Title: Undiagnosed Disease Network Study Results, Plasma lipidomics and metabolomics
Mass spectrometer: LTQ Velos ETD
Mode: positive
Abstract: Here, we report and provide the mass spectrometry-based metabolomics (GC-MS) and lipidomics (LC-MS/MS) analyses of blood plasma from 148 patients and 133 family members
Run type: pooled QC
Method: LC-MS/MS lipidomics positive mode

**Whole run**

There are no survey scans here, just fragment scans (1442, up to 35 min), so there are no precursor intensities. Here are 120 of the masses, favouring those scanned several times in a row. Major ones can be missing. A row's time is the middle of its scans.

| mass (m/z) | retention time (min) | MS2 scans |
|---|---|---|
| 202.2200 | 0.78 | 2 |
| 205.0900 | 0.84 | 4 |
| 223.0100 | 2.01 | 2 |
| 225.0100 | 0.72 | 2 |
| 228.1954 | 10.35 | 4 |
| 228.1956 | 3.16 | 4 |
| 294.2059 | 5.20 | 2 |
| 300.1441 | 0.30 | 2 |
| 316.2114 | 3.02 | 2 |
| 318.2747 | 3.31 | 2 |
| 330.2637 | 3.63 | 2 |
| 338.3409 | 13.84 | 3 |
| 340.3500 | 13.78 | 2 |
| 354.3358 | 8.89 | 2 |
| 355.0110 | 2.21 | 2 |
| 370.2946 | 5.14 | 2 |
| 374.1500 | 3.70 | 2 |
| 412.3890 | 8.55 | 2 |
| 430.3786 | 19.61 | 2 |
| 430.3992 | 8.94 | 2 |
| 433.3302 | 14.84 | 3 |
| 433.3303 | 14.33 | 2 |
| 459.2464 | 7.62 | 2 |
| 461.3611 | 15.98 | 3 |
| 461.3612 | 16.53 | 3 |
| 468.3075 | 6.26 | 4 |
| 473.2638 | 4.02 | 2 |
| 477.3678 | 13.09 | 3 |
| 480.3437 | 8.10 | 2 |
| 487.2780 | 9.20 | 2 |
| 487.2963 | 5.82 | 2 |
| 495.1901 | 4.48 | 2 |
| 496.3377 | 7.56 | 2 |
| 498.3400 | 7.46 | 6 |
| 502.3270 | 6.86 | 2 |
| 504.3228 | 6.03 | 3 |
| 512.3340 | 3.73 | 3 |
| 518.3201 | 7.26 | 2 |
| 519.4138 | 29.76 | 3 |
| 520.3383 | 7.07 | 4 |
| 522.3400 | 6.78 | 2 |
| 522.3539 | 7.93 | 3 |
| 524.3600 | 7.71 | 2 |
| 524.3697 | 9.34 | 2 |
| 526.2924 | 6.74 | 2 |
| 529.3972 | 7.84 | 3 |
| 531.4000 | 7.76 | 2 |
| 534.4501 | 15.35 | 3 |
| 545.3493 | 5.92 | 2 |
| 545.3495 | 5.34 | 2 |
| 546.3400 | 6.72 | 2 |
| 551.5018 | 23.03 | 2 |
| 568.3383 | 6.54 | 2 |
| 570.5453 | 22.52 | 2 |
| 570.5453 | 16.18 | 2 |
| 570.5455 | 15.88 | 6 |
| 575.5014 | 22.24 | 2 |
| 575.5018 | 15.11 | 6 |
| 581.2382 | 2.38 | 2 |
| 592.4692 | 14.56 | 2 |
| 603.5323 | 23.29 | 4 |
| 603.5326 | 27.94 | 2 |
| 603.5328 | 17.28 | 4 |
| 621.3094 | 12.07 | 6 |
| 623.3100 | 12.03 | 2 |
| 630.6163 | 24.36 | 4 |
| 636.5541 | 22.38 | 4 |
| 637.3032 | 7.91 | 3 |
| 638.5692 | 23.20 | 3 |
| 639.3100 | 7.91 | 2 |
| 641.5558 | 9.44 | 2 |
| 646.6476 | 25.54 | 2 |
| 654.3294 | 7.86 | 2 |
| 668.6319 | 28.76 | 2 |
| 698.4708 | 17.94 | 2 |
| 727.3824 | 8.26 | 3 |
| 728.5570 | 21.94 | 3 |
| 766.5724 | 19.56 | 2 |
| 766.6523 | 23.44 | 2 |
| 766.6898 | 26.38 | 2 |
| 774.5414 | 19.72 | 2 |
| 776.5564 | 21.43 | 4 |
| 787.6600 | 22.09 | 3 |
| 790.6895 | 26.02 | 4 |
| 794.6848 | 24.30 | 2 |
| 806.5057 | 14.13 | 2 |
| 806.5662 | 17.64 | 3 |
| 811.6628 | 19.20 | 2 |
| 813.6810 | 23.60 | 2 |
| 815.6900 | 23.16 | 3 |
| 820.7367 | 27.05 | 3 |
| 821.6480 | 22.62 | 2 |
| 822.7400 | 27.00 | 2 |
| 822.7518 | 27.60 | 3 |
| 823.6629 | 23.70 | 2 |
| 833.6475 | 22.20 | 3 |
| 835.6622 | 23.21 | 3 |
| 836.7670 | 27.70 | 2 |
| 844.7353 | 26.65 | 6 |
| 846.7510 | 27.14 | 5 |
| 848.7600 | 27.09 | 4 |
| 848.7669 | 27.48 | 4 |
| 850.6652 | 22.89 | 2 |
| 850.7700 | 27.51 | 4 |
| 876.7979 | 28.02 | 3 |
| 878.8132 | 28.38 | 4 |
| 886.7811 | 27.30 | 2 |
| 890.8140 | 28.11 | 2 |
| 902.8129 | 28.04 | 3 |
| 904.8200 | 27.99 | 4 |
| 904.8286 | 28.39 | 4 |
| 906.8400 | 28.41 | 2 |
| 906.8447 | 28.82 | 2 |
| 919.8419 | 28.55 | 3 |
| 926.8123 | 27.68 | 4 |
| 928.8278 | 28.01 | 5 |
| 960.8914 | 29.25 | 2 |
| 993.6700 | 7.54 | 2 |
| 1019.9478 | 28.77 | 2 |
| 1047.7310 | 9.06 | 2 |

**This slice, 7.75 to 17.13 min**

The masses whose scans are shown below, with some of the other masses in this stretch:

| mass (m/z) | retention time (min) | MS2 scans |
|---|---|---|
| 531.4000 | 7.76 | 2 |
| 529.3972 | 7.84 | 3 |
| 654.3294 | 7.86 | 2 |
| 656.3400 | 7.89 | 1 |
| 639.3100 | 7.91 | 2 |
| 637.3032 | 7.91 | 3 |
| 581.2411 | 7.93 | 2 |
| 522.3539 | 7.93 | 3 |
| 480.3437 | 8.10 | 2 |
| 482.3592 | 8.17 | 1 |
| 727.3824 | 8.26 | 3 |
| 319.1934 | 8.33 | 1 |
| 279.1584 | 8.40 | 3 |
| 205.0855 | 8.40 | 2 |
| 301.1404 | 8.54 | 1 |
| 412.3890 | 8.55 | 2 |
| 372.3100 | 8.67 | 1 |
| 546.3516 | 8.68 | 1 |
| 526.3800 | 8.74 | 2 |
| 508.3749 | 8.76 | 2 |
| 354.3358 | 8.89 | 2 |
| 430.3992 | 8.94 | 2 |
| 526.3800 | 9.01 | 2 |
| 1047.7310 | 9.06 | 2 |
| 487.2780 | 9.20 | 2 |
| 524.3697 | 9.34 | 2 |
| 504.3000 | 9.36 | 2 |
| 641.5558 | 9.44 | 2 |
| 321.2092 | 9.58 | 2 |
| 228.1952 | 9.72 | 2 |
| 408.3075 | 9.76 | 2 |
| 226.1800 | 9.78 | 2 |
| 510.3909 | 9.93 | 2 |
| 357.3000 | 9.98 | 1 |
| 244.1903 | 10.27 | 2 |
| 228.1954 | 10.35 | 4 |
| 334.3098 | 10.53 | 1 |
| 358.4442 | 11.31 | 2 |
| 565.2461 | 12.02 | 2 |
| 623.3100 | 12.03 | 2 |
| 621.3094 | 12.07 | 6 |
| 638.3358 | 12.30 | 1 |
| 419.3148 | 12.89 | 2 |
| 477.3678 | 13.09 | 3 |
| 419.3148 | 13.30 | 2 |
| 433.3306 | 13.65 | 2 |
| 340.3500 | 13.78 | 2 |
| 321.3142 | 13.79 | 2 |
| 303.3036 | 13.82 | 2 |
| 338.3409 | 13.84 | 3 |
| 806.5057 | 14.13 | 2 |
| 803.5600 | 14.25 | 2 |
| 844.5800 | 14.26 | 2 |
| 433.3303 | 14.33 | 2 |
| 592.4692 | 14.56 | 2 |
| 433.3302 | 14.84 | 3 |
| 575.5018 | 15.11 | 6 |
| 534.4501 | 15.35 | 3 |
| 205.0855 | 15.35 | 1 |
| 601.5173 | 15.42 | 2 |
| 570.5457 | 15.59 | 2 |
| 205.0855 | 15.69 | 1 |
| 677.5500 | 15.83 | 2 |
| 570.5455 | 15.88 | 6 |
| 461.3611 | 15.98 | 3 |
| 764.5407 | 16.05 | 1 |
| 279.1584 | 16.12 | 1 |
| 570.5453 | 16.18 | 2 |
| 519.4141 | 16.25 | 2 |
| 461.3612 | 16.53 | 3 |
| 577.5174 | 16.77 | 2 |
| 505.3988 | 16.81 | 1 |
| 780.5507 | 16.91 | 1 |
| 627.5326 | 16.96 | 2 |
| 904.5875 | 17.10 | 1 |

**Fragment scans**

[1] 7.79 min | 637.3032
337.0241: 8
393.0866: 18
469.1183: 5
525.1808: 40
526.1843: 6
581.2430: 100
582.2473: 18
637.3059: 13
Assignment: Best ion formula, uncertain: C33H51O8P2+. (p = 0.58).
Chance of each structure for C33H50O8P2 [M+H]+:
- 0.47 CC(C)(C)c1ccc(OP2(=O)OCC3(CO2)COP(=O)(Oc2ccc(C(C)(C)C)cc2C(C)(C)C)OC3)c(C(C)(C)C)c1
- 0.53 none of these
Peak formulas, by exact mass:
- m/z 393.0866 C15H23O8P2+
- m/z 469.1183 C21H27O8P2+ (loss of C12H24)
- m/z 525.1808 C25H35O8P2+ (loss of C8H16)
- m/z 581.2430 C29H43O8P2+ (loss of C4H8)
- m/z 637.3059 C33H51O8P2+ precursor

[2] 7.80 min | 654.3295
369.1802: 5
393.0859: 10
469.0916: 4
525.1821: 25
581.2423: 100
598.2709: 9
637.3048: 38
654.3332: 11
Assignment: Best ion formula, uncertain: C33H54NO8P2+. (p = 0.58).
Chance of each structure for C33H50O8P2 [M+NH4]+:
- 0.33 CC(C)(C)c1ccc(OP2(=O)OCC3(CO2)COP(=O)(Oc2ccc(C(C)(C)C)cc2C(C)(C)C)OC3)c(C(C)(C)C)c1
- 0.67 none of these
Peak formulas, by exact mass:
- m/z 369.1802 C19H30O5P+
- m/z 393.0859 C15H23O8P2+
- m/z 525.1821 C25H35O8P2+ (loss of C8H19N)
- m/z 581.2423 C29H43O8P2+ (loss of C4H11N)
- m/z 598.2709 C29H46NO8P2+ (loss of C4H8)
- m/z 637.3048 C33H51O8P2+ (loss of NH3)
- m/z 654.3332 C33H54NO8P2+ precursor

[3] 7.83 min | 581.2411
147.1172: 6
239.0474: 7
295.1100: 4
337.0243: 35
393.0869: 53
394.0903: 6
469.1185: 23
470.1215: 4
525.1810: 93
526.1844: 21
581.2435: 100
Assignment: Losses from the precursor: C4H8 to 525.1810. Low-mass fragments fit 147.1172 C11H15+.

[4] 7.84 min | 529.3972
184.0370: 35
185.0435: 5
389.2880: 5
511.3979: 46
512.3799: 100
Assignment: Best ion formula, uncertain: C32H53N2O4+. This scan alone may not settle the call. Some main peaks are unassigned, so the spectrum may be mixed.

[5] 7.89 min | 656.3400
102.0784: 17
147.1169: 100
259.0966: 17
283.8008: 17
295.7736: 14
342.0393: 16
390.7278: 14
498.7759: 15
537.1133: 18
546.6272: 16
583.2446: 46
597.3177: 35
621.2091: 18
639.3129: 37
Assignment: Losses from the precursor: NH3 to 639.3129. Low-mass fragments fit 147.1169 C11H15+.

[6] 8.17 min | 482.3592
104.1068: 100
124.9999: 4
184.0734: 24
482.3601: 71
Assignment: Probably LPC O-16:0, C24H52NO6P, as [M+H]+. (p = 0.84).
Peak formulas, by exact mass:
- m/z 104.1068 C5H14NO+
- m/z 124.9999 C2H6O4P+
- m/z 184.0734 C5H15NO4P+
- m/z 482.3601 C24H53NO6P+ precursor

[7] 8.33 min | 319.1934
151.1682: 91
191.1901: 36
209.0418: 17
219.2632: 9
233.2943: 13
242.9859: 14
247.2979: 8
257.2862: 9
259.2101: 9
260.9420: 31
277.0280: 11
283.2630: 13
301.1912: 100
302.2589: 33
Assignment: Best ion formula, uncertain: C15H28NO6+. What was isolated is the M+1 isotope of that ion.

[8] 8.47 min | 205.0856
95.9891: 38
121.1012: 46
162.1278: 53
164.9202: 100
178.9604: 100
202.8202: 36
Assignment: Best ion formula, uncertain: C12H13O3+. This scan alone may not settle the call.

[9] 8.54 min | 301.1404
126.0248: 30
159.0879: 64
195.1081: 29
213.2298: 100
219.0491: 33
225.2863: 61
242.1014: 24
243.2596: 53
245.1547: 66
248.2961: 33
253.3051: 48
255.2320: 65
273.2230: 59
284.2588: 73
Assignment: Best ion formula, uncertain: C16H22NaO4+. This scan alone may not settle the call. Some main peaks are unassigned, so the spectrum may be mixed.

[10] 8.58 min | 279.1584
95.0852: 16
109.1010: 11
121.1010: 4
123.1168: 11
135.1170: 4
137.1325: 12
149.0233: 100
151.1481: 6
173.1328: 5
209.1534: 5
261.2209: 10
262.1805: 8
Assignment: C16H23O4+; most likely C16H22O4 as [M+H]+. No structure assigned. (p = 0.98). Likely class: Benzene and substituted derivatives.
Peak formulas, by exact mass:
- m/z 95.0852 C7H11+ (loss of C9H12O4)
- m/z 109.1010 C8H13+ (loss of C8H10O4)
- m/z 121.1010 C9H13+ (loss of C7H10O4)
- m/z 123.1168 C9H15+ (loss of C7H8O4)
- m/z 135.1170 C10H15+ (loss of C6H8O4)
- m/z 137.1325 C10H17+ (loss of C6H6O4)
- m/z 149.0233 C8H5O3+ (loss of C8H18O)
- m/z 151.1481 C11H19+ (loss of C5H4O4)
- m/z 173.1328 C13H17+ (loss of C3H6O4)
- m/z 209.1534 C13H21O2+ (loss of C3H2O2)

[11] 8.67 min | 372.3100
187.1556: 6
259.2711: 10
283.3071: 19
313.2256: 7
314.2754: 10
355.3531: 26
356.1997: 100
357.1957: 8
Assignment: Best ion formula, uncertain: C21H42NO4+. Some main peaks are unassigned, so the spectrum may be mixed.

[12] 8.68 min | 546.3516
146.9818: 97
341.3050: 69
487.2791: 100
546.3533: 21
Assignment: Probably LPC 18:0, C26H54NO7P, as [M+Na]+. (p = 0.74).
Peak formulas, by exact mass:
- m/z 146.9818 C2H5NaO4P+
- m/z 341.3050 C21H41O3+
- m/z 487.2791 C23H45NaO7P+ (loss of C3H9N)
- m/z 546.3533 C26H54NNaO7P+ precursor

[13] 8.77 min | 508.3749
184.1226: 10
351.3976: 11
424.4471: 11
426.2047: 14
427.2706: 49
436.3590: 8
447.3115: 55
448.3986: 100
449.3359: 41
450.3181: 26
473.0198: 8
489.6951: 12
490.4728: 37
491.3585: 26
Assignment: Best ion formula, uncertain: C26H55NO6P+.

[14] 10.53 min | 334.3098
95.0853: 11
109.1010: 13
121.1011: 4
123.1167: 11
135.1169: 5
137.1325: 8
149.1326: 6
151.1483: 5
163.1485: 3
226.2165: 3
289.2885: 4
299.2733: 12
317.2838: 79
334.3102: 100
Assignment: Composition C22H40NO+; not identified further. (p = 1.00).
Peak formulas, by exact mass:
- m/z 95.0853 C7H11+
- m/z 109.1010 C8H13+
- m/z 121.1011 C9H13+
- m/z 123.1167 C9H15+
- m/z 135.1169 C10H15+ (loss of C12H25NO)
- m/z 137.1325 C10H17+ (loss of C12H23NO)
- m/z 149.1326 C11H17+ (loss of C11H23NO)
- m/z 151.1483 C11H19+ (loss of C11H21NO)
- m/z 163.1485 C12H19+ (loss of C10H21NO)
- m/z 226.2165 C14H28NO+ (loss of C8H12)
- m/z 289.2885 C21H37+ (loss of CH3NO)
- m/z 299.2733 C22H35+ (loss of H2O + NH3)
- m/z 317.2838 C22H37O+ (loss of NH3)
- m/z 334.3102 C22H40NO+ precursor

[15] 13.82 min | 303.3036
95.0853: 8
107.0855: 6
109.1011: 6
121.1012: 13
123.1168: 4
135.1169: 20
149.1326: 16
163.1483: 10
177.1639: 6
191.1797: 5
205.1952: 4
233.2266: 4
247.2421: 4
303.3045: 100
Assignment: Composition C22H39+; not identified further. May be an in-source fragment. (p = 1.00).
Peak formulas, by exact mass:
- m/z 95.0853 C7H11+
- m/z 107.0855 C8H11+ (loss of C14H28)
- m/z 109.1011 C8H13+ (loss of C14H26)
- m/z 121.1012 C9H13+ (loss of C13H26)
- m/z 123.1168 C9H15+ (loss of C13H24)
- m/z 135.1169 C10H15+ (loss of C12H24)
- m/z 149.1326 C11H17+ (loss of C11H22)
- m/z 163.1483 C12H19+ (loss of C10H20)
- m/z 177.1639 C13H21+ (loss of C9H18)
- m/z 191.1797 C14H23+ (loss of C8H16)
- m/z 205.1952 C15H25+ (loss of C7H14)
- m/z 233.2266 C17H29+ (loss of C5H10)
- m/z 247.2421 C18H31+ (loss of C4H8)
- m/z 303.3045 C22H39+ precursor

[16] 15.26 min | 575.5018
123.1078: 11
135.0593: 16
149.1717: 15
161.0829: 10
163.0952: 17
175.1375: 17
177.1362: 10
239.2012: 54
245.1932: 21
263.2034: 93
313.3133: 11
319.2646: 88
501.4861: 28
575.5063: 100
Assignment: Best ion formula, uncertain: C37H67O4+. This scan alone may not settle the call.

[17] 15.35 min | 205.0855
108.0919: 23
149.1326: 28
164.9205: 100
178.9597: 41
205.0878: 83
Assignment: Best ion formula, uncertain: C12H13O3+. This scan alone may not settle the call.

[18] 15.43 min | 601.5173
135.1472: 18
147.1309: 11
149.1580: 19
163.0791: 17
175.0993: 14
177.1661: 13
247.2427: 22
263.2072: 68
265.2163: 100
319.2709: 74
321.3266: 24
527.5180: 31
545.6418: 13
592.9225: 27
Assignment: Best ion formula, uncertain: C39H69O4+. Some main peaks are unassigned, so the spectrum may be mixed.

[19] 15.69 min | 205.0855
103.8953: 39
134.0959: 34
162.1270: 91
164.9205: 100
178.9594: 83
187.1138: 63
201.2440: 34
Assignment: Best ion formula, uncertain: C12H13O3+. This scan alone may not settle the call.

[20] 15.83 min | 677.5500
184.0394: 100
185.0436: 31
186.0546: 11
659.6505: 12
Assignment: Reads as inorganic or metal-containing ion. This scan alone may not settle the call. (p = 0.58)

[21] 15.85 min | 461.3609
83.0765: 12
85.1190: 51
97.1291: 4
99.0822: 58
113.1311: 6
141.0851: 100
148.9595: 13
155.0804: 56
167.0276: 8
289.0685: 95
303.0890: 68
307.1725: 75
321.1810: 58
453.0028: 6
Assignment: Best ion formula, uncertain: C29H49O4+. This scan alone may not settle the call. Some main peaks are unassigned, so the spectrum may be mixed.

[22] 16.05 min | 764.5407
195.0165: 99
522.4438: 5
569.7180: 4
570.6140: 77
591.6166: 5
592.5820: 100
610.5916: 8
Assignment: Best ion formula, uncertain: C40H79NO10P+. This scan alone may not settle the call. (p = 0.71).
Peak formulas, by exact mass:
- m/z 195.0165 C8H5NO5+•

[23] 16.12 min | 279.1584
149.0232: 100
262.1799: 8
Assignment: C16H23O4+; most likely C16H22O4 as [M+H]+. No structure assigned. (p = 0.77). Likely class: Benzene and substituted derivatives.
Chance of each structure for C16H22O4 [M+H]+:
- 0.27 Dibutyl phthalate, CCCCOC(=O)c1ccccc1C(=O)OCCCC
- 0.08 Diisobutyl phthalate, CC(C)COC(=O)c1ccccc1C(=O)OCC(C)C
- 0.07 Octyl hydrogen phthalate, CCCCCCCCOC(=O)c1ccccc1C(=O)O
- 0.58 none of these
Peak formulas, by exact mass:
- m/z 149.0232 C8H5O3+ (loss of C8H18O)

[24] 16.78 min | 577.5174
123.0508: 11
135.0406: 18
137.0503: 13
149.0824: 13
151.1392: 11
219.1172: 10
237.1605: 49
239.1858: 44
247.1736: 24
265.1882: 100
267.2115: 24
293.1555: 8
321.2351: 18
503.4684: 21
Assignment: Composition C37H69O4+; not identified further. This scan alone may not settle the call. Some main peaks are unassigned, so the spectrum may be mixed.

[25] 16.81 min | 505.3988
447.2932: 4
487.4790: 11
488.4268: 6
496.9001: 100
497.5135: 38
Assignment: Best ion formula, uncertain: C30H53N2O4+. This scan alone may not settle the call. Some main peaks are unassigned, so the spectrum may be mixed.

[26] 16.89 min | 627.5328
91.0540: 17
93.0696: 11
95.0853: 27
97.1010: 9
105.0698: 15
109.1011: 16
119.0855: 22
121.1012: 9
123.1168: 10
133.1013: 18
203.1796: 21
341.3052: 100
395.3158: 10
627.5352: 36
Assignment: Best ion formula, uncertain: C41H71O4+.
Peak formulas, by exact mass:
- m/z 91.0540 C7H7+
- m/z 93.0696 C7H9+
- m/z 95.0853 C7H11+
- m/z 97.1010 C7H13+
- m/z 105.0698 C8H9+
- m/z 109.1011 C8H13+
- m/z 119.0855 C9H11+
- m/z 121.1012 C9H13+
- m/z 123.1168 C9H15+
- m/z 133.1013 C10H13+
- m/z 203.1796 C15H23+
- m/z 341.3052 C21H41O3+
- m/z 395.3158 C24H43O4+
- m/z 627.5352 C41H71O4+ precursor

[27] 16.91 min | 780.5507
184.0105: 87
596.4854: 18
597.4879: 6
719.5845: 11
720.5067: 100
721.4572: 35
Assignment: Best ion formula, uncertain: C44H79NO8P+. This scan alone may not settle the call.

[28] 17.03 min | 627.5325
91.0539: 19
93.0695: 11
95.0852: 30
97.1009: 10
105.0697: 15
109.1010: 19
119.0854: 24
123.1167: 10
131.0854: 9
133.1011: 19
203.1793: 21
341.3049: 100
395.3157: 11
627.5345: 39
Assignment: Best ion formula, uncertain: C41H71O4+.
Peak formulas, by exact mass:
- m/z 91.0539 C7H7+
- m/z 93.0695 C7H9+
- m/z 95.0852 C7H11+
- m/z 97.1009 C7H13+
- m/z 105.0697 C8H9+
- m/z 109.1010 C8H13+
- m/z 119.0854 C9H11+
- m/z 123.1167 C9H15+
- m/z 131.0854 C10H11+
- m/z 133.1011 C10H13+
- m/z 203.1793 C15H23+
- m/z 341.3049 C21H41O3+
- m/z 395.3157 C24H43O4+
- m/z 627.5345 C41H71O4+ precursor

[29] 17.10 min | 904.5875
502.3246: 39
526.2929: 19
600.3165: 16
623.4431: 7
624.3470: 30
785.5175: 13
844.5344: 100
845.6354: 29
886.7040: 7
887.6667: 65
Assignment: Best ion formula, uncertain: C47H87NO13P+. (p = 0.61).
Peak formulas, by exact mass:
- m/z 526.2929 C27H45NO7P+
- m/z 600.3165 C26H51NO12P+
- m/z 623.4431 C36H64O6P+
- m/z 624.3470 C29H55NO11P+
- m/z 844.5344 C44H79NO12P+ (loss of C3H8O)

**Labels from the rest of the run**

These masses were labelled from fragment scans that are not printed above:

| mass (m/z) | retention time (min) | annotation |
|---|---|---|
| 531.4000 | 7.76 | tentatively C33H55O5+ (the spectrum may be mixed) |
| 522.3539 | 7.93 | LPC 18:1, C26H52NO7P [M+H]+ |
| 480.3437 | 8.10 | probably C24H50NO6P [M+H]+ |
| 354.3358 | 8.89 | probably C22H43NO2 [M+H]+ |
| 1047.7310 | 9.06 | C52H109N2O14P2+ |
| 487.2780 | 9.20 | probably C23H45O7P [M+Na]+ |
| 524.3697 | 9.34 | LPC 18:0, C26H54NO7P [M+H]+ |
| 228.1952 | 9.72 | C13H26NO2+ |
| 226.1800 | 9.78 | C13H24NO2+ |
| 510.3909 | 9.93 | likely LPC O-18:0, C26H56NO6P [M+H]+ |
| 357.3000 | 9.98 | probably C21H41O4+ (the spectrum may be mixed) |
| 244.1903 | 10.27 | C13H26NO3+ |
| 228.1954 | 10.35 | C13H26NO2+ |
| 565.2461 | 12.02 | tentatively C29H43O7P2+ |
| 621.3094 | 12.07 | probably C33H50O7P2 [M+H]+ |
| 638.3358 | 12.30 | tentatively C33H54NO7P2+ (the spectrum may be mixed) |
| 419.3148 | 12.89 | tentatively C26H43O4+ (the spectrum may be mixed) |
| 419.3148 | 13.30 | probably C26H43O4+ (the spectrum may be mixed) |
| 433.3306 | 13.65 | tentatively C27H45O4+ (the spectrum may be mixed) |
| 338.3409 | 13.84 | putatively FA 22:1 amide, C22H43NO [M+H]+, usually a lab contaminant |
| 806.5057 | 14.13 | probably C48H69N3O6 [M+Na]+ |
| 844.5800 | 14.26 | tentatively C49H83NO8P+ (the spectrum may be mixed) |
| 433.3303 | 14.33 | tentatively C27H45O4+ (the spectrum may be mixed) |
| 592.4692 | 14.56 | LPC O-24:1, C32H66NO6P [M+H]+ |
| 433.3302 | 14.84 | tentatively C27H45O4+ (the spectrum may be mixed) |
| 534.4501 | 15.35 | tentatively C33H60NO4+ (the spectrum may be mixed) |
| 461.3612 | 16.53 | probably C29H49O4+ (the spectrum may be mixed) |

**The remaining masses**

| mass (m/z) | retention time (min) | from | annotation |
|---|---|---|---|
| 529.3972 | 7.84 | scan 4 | tentatively C32H53N2O4+ (the spectrum may be mixed) |
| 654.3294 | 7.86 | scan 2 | tentatively C33H54NO8P2+ |
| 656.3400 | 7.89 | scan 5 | no label |
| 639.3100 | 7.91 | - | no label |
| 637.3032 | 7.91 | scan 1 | tentatively C33H51O8P2+ |
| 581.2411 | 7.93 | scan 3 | no label |
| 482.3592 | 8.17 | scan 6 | likely LPC O-16:0, C24H52NO6P [M+H]+ |
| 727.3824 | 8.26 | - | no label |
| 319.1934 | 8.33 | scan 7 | perhaps an isotope peak of C15H28NO6+ |
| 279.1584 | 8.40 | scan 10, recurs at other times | probably C16H22O4 [M+H]+ (perhaps background, or a peak's tail) |
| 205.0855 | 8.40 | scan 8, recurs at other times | tentatively C12H13O3+ (perhaps background, or a peak's tail) |
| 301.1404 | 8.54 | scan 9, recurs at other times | tentatively C16H22NaO4+ (the spectrum may be mixed) (perhaps background, or a peak's tail) |
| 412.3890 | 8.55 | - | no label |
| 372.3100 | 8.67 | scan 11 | tentatively C21H42NO4+ (the spectrum may be mixed) |
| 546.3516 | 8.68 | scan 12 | likely LPC 18:0, C26H54NO7P [M+Na]+ |
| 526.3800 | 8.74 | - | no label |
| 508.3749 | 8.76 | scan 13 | tentatively C26H55NO6P+ |
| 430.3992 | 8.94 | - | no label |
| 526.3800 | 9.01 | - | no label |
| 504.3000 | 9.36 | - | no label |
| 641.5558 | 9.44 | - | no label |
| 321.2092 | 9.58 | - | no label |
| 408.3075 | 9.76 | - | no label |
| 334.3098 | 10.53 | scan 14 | C22H40NO+ |
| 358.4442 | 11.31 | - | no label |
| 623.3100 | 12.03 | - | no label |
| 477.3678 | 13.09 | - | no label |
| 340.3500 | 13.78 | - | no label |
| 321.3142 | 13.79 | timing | probably [M+H-NH3]+ of the molecule that gives 338.3409 (putatively FA 22:1 amide), usually a lab contaminant |
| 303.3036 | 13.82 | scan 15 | C22H39+ |
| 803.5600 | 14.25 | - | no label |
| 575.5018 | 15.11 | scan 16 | tentatively C37H67O4+ |
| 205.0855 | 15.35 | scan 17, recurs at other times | tentatively C12H13O3+ (perhaps background, or a peak's tail) |
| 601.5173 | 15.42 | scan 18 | tentatively C39H69O4+ (the spectrum may be mixed) |
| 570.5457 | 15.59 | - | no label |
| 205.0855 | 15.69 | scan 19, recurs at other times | tentatively C12H13O3+ (perhaps background, or a peak's tail) |
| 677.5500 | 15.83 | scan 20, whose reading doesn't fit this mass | no label |
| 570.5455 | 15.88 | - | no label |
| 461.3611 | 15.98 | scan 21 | tentatively C29H49O4+ (the spectrum may be mixed) |
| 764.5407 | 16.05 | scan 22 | tentatively C40H79NO10P+ |
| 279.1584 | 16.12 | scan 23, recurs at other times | probably C16H22O4 [M+H]+ (perhaps background, or a peak's tail) |
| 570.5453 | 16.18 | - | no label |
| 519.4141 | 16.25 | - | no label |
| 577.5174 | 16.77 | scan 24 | probably C37H69O4+ (the spectrum may be mixed) |
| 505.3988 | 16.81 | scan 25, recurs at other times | tentatively C30H53N2O4+ (the spectrum may be mixed) (perhaps background, or a peak's tail) |
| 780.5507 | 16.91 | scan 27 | tentatively C44H79NO8P+ |
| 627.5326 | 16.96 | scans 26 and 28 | tentatively C41H71O4+ |
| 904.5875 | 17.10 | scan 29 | tentatively C47H87NO13P+ |

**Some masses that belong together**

- At 13.84 min, 2 masses probably come from one molecule, putatively FA 22:1 amide (C22H43NO), usually a lab contaminant: 338.3409 [M+H]+ and 321.3142 [M+H-NH3]+.